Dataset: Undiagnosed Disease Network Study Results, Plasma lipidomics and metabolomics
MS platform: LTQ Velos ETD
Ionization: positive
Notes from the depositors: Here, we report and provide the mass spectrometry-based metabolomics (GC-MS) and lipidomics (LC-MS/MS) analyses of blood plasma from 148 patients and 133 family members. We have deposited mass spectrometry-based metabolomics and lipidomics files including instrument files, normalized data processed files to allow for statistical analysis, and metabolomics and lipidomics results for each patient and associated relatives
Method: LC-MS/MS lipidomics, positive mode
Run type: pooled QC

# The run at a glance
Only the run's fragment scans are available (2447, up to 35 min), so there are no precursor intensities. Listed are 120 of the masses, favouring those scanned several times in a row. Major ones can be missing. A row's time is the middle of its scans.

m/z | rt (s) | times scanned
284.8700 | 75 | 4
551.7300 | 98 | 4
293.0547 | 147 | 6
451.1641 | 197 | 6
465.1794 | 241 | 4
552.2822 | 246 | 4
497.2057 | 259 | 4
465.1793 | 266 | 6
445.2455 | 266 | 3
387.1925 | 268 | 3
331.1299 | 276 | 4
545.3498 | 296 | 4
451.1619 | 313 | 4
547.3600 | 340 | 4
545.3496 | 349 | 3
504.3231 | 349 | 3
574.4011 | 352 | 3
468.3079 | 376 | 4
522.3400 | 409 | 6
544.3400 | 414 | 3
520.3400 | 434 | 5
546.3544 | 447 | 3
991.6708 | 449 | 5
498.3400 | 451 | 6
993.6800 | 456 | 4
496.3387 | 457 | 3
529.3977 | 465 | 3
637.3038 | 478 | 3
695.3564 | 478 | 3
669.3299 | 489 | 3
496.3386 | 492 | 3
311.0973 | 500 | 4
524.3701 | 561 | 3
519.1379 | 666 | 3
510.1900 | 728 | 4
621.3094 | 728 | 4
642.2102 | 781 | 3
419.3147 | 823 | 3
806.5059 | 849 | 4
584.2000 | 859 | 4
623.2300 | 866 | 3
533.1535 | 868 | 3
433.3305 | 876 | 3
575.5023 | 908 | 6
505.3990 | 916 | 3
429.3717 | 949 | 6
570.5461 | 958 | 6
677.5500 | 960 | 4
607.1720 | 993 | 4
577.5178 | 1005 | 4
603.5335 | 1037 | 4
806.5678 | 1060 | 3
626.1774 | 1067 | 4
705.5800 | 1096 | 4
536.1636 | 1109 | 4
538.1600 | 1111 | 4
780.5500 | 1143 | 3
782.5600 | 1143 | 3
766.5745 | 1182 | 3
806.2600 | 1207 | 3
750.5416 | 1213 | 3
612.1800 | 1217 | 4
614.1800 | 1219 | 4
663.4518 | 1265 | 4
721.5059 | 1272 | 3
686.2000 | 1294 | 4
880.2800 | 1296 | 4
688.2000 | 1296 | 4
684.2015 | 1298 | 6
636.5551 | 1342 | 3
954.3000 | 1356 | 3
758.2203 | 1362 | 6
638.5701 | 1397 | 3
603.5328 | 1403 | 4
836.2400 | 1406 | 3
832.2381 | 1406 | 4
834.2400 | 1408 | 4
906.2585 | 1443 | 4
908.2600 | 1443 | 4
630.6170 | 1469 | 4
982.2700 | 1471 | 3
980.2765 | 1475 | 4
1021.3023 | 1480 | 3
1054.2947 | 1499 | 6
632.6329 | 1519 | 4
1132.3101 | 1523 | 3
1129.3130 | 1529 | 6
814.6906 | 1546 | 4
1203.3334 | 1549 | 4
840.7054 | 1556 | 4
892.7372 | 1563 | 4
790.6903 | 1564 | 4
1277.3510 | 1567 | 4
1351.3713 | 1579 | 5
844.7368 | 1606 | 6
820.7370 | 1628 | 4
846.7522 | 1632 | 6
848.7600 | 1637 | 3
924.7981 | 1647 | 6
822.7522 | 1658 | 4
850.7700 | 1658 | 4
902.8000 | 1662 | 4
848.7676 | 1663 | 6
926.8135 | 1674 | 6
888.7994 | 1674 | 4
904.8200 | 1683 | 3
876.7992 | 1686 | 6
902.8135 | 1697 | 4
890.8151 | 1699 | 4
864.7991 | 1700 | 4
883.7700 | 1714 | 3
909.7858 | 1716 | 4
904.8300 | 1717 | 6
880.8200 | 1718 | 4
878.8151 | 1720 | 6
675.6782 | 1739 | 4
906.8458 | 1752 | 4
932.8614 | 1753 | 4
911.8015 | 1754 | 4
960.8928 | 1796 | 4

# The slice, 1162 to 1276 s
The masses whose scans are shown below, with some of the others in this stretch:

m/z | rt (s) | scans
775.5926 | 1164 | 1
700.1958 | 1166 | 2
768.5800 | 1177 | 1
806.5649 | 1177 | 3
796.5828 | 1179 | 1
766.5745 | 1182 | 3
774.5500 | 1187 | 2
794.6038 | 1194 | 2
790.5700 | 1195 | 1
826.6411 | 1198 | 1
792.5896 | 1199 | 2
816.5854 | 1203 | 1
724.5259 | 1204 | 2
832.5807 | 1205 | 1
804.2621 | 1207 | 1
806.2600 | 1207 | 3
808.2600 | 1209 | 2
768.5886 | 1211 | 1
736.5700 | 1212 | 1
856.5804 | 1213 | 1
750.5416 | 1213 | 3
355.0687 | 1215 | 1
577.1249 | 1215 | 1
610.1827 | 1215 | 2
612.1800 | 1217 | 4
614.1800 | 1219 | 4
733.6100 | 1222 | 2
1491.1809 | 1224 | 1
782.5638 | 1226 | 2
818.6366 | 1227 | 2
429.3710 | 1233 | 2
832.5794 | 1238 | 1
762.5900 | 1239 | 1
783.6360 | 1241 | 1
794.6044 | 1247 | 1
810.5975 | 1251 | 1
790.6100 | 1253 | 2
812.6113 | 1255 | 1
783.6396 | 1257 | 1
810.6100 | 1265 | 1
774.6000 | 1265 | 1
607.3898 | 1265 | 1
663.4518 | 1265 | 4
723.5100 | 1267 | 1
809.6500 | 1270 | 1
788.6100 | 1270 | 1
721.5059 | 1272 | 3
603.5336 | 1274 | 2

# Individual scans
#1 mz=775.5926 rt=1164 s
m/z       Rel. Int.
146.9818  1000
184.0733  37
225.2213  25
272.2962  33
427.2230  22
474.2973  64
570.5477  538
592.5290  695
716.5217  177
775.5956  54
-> Tentative composition C42H84N2O8P+. A better scan would help confirm this.
Peak assignments: 474.2973 = C24H45NO6P+ | 592.5290 = C37H70NO4+ loss of C5H14NO4P | 716.5217 = C39H75NO8P+ loss of C3H9N | 775.5956 = C42H84N2O8P+ precursor

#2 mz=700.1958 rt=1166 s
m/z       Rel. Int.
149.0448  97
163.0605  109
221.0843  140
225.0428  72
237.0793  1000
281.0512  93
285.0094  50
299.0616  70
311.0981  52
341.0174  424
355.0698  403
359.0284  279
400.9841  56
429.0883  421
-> Likely siloxane background ion.

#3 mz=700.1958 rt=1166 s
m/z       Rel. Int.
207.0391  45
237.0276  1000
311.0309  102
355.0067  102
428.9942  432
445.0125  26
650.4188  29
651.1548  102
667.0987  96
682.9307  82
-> Likely siloxane background ion. A better scan would help confirm this.

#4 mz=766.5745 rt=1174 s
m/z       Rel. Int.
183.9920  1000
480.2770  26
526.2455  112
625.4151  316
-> Tentative composition C44H81NO7P+. A better scan would help confirm this.
Peak assignments: 183.9920 = C7H5O4P+•

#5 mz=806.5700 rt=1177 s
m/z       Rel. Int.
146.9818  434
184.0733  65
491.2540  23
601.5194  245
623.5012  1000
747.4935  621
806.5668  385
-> Probably PC 36:3, C44H82NO8P, as [M+Na]+.
Peak assignments: 146.9818 = C2H5NaO4P+ | 601.5194 = C39H69O4+ | 747.4935 = C41H73NaO8P+ loss of C3H9N | 806.5668 = C44H82NNaO8P+ precursor

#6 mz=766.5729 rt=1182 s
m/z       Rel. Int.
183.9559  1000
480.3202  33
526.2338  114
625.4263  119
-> Probably PC 36:3, C44H82NO8P, as [M+H-H2O]+. A better scan would help confirm this.

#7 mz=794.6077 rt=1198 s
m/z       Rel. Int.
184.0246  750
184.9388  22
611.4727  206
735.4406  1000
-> Tentative composition C46H85NO7P+. A better scan would help confirm this. Much of the strong signal is not assigned to this ion.

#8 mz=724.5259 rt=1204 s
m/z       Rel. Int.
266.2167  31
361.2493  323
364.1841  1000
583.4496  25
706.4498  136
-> Tentative composition C41H75NO7P+. A better scan would help confirm this.

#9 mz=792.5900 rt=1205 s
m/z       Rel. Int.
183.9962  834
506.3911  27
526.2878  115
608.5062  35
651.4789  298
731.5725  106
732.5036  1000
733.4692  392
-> Tentative composition C46H83NO7P+.

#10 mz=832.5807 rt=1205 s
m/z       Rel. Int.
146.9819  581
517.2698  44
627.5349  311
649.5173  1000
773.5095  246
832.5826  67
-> A weak lead: PC 38:4, C46H84NO8P, [M+Na]+.
Peak assignments: 146.9819 = C2H5NaO4P+ | 517.2698 = C27H43NaO6P+ | 627.5349 = C41H71O4+ | 773.5095 = C43H75NaO8P+ loss of C3H9N | 832.5826 = C46H84NNaO8P+ precursor

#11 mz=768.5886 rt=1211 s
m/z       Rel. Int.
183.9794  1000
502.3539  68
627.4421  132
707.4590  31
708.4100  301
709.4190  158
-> Tentative composition C44H83NO7P+. Likely class: Glycerophospholipids. A better scan would help confirm this.

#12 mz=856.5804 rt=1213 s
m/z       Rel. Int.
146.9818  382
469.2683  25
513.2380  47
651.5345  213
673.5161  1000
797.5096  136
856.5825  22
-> A weak lead: PC 40:6, C48H84NO8P, [M+Na]+.
Peak assignments: 146.9818 = C2H5NaO4P+ | 513.2380 = C27H39NaO6P+ | 651.5345 = C43H71O4+ | 797.5096 = C45H75NaO8P+ loss of C3H9N | 856.5825 = C48H84NNaO8P+ precursor

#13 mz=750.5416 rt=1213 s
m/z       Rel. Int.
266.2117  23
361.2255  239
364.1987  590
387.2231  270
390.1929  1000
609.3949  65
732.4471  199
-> The ion is C43H77NO7P+. A better scan would help confirm this.

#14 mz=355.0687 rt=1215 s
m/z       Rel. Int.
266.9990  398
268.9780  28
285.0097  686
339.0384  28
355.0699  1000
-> Likely siloxane background ion.

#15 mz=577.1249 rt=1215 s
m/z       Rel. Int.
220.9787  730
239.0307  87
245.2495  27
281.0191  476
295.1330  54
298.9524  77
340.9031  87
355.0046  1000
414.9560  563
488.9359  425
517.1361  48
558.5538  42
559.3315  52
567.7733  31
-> Likely siloxane background ion. A better scan would help confirm this.

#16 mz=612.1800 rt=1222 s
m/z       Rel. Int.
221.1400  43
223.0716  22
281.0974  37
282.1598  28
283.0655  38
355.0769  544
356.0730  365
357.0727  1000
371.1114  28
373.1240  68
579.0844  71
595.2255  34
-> Likely siloxane background ion. A better scan would help confirm this.

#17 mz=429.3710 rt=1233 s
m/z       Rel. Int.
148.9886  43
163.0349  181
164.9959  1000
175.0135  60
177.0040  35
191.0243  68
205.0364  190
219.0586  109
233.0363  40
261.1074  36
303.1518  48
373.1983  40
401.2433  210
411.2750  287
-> The ion is C29H49O2+. A better scan would help confirm this. Much of the strong signal is not assigned to this ion.

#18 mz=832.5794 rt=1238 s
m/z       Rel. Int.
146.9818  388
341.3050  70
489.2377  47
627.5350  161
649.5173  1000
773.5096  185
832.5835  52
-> A weak lead: PC 38:4, C46H84NO8P, [M+Na]+.
Peak assignments: 146.9818 = C2H5NaO4P+ | 341.3050 = C21H41O3+ | 489.2377 = C25H39NaO6P+ | 627.5350 = C41H71O4+ | 773.5096 = C43H75NaO8P+ loss of C3H9N | 832.5835 = C46H84NNaO8P+ precursor

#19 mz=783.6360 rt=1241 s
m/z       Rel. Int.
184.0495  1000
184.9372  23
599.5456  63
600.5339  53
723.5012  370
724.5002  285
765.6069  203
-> Probably SM 40:3;O2, C45H87N2O6P, as [M+H]+. A better scan would help confirm this.
Peak assignments: 600.5339 = C39H70NO3+

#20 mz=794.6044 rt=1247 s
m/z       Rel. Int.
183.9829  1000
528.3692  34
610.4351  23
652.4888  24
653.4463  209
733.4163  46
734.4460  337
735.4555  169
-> Tentative composition C46H85NO7P+. Much of the strong signal is not assigned to this ion.

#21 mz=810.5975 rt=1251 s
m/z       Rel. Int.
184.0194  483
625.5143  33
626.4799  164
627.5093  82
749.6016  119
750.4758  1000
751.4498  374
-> Tentative composition C46H85NO8P+. Much of the strong signal is not assigned to this ion.

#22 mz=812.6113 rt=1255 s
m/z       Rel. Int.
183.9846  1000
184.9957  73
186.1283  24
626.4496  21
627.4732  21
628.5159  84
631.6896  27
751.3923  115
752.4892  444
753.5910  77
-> Tentative composition C46H87NO8P+. A better scan would help confirm this. Much of the strong signal is not assigned to this ion.

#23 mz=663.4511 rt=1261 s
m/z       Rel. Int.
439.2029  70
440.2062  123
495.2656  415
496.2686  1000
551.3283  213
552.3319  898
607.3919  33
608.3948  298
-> Likely Tris(2,4-di-tert-butylphenyl)phosphate, CC(C)(C)c1ccc(OP(=O)(Oc2ccc(C(C)(C)C)cc2C(C)(C)C)Oc2ccc(C(C)(C)C)cc2C(C)(C)C)c(C(C)(C)C)c1 (C42H63O4P, [M+H]+).

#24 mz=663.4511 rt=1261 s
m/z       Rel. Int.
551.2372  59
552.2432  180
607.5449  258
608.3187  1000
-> The ion is C42H64O4P+. A better scan would help confirm this. Much of the strong signal is not assigned to this ion.

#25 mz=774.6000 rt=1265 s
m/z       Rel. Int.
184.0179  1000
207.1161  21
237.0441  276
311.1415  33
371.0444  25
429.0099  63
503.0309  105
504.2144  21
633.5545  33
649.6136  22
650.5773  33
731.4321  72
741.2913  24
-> Tentative composition C43H85NO8P+. A better scan would help confirm this. Much of the strong signal is not assigned to this ion.

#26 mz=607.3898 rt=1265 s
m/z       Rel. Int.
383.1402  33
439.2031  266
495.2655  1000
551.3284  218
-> Ion C38H56O4P+, likely [M+H]+ of C38H55O4P; structure open. Likely class: Organic phosphoric acids and derivatives.
Chance of each structure for C38H55O4P [M+H]+: CC(C)(C)c1ccc(OP(=O)(Oc2ccc(C(C)(C)C)cc2C(C)(C)C)Oc2ccc(C(C)(C)C)cc2C(C)(C)C)cc1 (in silico) 16% | (2-tert-butylphenyl) bis(2,4-ditert-butylphenyl) phosphate, CC(C)(C)c1ccc(OP(=O)(Oc2ccccc2C(C)(C)C)Oc2ccc(C(C)(C)C)cc2C(C)(C)C)c(C(C)(C)C)c1 4% | other 80%
Peak assignments: 439.2031 = C26H32O4P+ loss of C12H24 | 495.2655 = C30H40O4P+ loss of C8H16 | 551.3284 = C34H48O4P+ loss of C4H8

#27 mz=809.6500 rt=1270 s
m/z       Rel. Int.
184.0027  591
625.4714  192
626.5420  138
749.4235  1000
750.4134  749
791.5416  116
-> Tentative composition C47H90N2O6P+. A better scan would help confirm this. Much of the strong signal is not assigned to this ion.

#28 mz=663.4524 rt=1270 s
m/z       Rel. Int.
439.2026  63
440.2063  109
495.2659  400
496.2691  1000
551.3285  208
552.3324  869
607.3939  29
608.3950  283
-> Likely Tris(2,4-di-tert-butylphenyl)phosphate, CC(C)(C)c1ccc(OP(=O)(Oc2ccc(C(C)(C)C)cc2C(C)(C)C)Oc2ccc(C(C)(C)C)cc2C(C)(C)C)c(C(C)(C)C)c1 (C42H63O4P, [M+H]+).

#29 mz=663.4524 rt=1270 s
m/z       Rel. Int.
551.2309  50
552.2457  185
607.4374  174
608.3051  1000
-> The ion is C42H64O4P+. A better scan would help confirm this. Much of the strong signal is not assigned to this ion.

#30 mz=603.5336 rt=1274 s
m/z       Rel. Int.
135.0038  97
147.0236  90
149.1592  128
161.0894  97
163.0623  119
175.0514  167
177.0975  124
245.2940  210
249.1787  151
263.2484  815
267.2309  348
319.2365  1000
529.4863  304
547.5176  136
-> Tentative composition C39H71O4+. A better scan would help confirm this. Much of the strong signal is not assigned to this ion.

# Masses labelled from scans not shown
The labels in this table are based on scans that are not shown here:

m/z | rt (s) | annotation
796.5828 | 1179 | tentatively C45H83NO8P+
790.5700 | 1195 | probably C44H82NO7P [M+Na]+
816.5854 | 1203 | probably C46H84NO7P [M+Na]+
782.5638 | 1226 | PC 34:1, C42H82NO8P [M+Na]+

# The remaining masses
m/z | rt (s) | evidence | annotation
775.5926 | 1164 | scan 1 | tentatively C42H84N2O8P+
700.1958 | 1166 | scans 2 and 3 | probably a siloxane background ion
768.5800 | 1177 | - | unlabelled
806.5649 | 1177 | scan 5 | likely PC 36:3, C44H82NO8P [M+Na]+
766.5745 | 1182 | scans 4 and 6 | likely PC 36:3, C44H82NO8P [M+H-H2O]+
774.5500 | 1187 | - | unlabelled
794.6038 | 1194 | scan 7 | tentatively C46H85NO7P+ (the spectrum may be mixed)
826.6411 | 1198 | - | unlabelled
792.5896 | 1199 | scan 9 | tentatively C46H83NO7P+
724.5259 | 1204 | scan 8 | tentatively C41H75NO7P+
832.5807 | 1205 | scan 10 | tentatively PC 38:4, C46H84NO8P [M+Na]+
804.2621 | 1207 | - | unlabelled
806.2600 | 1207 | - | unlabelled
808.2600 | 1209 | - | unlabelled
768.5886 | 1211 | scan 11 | tentatively C44H83NO7P+
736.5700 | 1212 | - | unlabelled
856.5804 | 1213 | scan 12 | tentatively PC 40:6, C48H84NO8P [M+Na]+
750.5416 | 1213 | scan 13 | probably C43H77NO7P+
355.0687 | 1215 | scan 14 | probably a siloxane background ion
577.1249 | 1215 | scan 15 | probably a siloxane background ion
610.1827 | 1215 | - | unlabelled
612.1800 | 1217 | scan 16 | probably a siloxane background ion
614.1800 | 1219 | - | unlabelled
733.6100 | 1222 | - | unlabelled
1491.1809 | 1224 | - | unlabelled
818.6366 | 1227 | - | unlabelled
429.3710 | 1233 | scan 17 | probably C29H49O2+ (the spectrum may be mixed)
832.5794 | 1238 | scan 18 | tentatively PC 38:4, C46H84NO8P [M+Na]+
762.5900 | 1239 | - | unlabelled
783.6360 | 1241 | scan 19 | likely SM 40:3;O2, C45H87N2O6P [M+H]+
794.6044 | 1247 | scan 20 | tentatively C46H85NO7P+ (the spectrum may be mixed)
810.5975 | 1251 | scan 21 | tentatively C46H85NO8P+ (the spectrum may be mixed)
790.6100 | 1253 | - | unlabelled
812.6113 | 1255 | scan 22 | tentatively C46H87NO8P+ (the spectrum may be mixed)
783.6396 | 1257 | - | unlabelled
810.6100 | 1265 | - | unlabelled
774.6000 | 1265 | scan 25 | tentatively C43H85NO8P+ (the spectrum may be mixed)
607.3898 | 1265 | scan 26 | probably C38H55O4P [M+H]+
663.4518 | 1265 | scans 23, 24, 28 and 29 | likely Tris(2,4-di-tert-butylphenyl)phosphate, C42H63O4P [M+H]+, usually a lab contaminant
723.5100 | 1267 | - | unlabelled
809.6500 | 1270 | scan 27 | tentatively C47H90N2O6P+ (the spectrum may be mixed)
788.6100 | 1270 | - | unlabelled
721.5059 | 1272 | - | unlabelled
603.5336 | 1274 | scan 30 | tentatively C39H71O4+ (the spectrum may be mixed)